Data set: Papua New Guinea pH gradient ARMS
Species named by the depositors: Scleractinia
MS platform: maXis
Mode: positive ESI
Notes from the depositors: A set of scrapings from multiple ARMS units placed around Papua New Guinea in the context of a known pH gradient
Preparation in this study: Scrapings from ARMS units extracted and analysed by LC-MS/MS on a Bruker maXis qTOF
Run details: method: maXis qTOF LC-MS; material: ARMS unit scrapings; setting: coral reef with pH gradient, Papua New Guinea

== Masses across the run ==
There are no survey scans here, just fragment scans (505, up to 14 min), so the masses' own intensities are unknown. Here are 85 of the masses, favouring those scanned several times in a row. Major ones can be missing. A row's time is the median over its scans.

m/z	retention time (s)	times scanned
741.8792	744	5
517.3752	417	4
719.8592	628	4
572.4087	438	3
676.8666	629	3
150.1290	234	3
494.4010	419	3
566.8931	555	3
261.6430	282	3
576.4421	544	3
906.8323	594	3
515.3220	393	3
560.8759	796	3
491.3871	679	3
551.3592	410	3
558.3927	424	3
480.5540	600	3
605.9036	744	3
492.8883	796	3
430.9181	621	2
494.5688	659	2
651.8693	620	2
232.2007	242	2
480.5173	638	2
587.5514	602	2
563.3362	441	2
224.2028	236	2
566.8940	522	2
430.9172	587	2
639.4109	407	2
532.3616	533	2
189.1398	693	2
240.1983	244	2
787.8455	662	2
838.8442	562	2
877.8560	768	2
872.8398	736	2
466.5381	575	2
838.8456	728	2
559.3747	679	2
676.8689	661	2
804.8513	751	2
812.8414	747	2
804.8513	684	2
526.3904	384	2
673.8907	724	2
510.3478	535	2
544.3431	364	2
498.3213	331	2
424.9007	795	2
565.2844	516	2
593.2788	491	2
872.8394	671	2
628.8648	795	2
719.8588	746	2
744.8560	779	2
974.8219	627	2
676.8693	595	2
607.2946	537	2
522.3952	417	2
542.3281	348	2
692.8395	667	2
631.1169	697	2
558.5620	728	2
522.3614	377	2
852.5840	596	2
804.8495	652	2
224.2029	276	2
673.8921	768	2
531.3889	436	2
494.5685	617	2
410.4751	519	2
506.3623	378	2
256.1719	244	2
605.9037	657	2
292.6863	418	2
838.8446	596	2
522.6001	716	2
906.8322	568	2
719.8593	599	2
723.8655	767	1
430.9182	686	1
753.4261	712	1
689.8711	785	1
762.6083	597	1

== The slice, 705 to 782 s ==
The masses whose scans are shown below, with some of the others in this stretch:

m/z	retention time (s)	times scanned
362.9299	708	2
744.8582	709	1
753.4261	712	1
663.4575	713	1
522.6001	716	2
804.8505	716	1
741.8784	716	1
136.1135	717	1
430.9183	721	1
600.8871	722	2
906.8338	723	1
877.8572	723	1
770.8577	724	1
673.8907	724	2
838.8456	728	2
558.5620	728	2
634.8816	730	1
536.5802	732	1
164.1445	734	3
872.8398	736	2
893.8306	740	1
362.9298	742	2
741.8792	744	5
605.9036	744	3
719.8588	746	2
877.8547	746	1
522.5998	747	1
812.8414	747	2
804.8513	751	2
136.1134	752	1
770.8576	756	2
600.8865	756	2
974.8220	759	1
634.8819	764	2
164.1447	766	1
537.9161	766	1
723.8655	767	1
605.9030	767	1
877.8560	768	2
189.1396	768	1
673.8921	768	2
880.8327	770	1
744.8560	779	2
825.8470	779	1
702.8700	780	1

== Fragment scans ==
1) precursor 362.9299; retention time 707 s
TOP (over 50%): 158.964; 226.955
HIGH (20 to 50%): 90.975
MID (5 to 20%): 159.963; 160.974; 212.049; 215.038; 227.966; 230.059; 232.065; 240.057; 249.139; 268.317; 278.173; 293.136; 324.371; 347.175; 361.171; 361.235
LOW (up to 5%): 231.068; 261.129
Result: Likely salt cluster ion. This scan alone may not settle the call.

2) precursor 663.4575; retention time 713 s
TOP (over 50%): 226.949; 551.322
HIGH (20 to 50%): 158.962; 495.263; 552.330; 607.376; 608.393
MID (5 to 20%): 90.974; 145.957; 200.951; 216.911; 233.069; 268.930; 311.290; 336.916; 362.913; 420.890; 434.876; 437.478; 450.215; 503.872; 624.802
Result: Composition C42H64O4P+; not identified further. This scan alone may not settle the call. Some main peaks are unassigned, so the spectrum may be mixed.

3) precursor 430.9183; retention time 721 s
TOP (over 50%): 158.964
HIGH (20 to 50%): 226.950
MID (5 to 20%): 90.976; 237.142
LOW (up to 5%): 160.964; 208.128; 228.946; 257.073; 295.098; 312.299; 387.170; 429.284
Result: Likely inorganic or metal-containing ion.

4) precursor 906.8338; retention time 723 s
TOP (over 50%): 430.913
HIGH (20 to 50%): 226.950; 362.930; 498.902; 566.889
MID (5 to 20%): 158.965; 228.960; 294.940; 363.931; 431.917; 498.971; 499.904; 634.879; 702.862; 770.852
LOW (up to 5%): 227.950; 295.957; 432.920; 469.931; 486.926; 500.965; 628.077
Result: Likely salt cluster ion: C13H13O26Na14+.

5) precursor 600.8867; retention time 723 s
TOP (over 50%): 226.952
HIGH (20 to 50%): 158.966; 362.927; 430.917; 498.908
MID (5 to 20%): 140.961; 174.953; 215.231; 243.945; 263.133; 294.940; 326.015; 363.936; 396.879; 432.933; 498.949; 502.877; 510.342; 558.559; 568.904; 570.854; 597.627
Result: Likely inorganic or metal-containing ion. This scan alone may not settle the call.

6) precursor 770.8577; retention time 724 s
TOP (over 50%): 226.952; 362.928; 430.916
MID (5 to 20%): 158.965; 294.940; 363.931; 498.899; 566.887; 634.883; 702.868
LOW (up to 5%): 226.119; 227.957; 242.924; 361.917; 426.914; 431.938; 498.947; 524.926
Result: Likely salt cluster ion: C11H7O18F6Na10+.

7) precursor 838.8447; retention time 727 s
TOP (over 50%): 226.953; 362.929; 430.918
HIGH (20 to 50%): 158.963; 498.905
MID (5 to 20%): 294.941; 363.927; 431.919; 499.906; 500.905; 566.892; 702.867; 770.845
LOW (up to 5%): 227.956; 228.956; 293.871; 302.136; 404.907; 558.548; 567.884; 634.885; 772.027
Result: Likely salt cluster ion: C12H12O24Na13+.

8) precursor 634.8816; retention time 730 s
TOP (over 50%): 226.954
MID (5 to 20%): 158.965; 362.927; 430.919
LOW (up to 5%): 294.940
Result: Likely inorganic or metal-containing ion.

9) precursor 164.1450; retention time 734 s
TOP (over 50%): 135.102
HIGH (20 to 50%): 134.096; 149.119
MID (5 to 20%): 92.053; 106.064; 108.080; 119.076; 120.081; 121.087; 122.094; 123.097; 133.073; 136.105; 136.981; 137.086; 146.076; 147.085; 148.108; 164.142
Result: Likely formula C11H17N ([M+H]+, ion C11H18N+). This scan alone may not settle the call.

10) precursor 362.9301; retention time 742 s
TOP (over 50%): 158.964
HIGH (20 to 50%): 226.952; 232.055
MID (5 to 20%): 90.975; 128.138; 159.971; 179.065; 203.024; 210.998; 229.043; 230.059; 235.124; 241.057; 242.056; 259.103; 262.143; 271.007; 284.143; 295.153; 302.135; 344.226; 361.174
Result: Likely salt cluster ion. This scan alone may not settle the call.

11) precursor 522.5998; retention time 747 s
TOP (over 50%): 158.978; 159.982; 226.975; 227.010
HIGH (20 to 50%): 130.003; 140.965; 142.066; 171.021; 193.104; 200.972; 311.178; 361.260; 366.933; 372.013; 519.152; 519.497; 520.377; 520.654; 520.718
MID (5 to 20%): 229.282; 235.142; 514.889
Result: Ion formula probably C36H76N+. This scan alone may not settle the call.

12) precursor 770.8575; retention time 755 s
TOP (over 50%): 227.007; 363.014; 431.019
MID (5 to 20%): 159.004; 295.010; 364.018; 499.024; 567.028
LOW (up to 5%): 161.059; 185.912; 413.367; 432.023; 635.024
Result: Likely salt cluster ion: C11H7O18F6Na10+. This scan alone may not settle the call.

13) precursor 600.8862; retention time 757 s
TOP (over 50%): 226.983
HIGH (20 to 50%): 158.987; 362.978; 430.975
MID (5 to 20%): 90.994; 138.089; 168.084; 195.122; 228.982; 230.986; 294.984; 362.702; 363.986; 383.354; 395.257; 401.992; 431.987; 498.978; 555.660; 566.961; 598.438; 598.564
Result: Likely inorganic or metal-containing ion. This scan alone may not settle the call.

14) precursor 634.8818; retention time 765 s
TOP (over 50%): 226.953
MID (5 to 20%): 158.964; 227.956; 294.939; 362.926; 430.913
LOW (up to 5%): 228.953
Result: Likely inorganic or metal-containing ion.

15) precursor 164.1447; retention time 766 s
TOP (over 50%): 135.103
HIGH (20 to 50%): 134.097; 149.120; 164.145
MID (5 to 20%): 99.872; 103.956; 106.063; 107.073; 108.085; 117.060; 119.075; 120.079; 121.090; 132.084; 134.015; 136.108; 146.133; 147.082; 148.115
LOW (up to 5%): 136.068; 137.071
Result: Likely formula C11H17N ([M+H]+, ion C11H18N+).
Chance of each structure for C11H17N [M+H]+:
  N,N-diethyl-3-methylaniline, CCN(CC)c1cccc(C)c1, p=11%
  2-butan-2-yl-4,5-dimethylpyridine, CCC(C)c1cc(C)c(C)cn1, p=3%
  other, p=86%

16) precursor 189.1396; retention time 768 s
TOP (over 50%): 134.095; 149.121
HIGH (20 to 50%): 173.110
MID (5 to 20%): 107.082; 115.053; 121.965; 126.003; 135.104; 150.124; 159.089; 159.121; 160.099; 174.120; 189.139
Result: Ion formula probably C12H17N2+. This scan alone may not settle the call.

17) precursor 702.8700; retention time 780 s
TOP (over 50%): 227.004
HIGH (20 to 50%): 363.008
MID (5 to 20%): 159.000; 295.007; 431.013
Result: Likely salt cluster ion: C10H6O16F6Na9+. This scan alone may not settle the call.

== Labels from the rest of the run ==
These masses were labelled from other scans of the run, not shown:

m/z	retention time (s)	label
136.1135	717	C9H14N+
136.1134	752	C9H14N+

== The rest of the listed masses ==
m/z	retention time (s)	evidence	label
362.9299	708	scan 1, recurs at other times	probably a salt cluster ion (perhaps background, or a peak's tail)
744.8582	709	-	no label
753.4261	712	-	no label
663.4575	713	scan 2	probably C42H64O4P+ (the spectrum may be mixed)
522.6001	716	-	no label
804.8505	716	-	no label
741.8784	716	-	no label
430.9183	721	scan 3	probably an inorganic or metal-containing ion
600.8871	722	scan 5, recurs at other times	probably an inorganic or metal-containing ion (perhaps background, or a peak's tail)
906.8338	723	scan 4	probably a salt cluster ion
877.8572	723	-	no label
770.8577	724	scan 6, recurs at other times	probably a salt cluster ion (perhaps background, or a peak's tail)
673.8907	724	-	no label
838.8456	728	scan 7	probably a salt cluster ion
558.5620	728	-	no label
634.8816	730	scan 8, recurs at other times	probably an inorganic or metal-containing ion (perhaps background, or a peak's tail)
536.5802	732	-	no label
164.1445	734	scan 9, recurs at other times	probably C11H17N [M+H]+ (perhaps background, or a peak's tail)
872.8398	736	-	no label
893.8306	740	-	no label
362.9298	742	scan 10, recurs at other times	probably a salt cluster ion (perhaps background, or a peak's tail)
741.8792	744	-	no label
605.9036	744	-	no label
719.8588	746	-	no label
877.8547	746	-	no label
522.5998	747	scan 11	tentatively C36H76N+
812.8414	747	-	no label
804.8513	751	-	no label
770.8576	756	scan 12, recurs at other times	probably a salt cluster ion (perhaps background, or a peak's tail)
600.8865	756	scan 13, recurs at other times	probably an inorganic or metal-containing ion (perhaps background, or a peak's tail)
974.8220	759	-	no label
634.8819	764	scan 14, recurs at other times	probably an inorganic or metal-containing ion (perhaps background, or a peak's tail)
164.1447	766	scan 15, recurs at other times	probably C11H17N [M+H]+ (perhaps background, or a peak's tail)
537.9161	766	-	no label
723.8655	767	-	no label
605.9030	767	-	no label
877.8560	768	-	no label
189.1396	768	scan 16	tentatively C12H17N2+
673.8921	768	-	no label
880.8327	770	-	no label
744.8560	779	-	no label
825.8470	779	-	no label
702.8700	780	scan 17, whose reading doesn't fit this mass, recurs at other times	no label (perhaps background, or a peak's tail)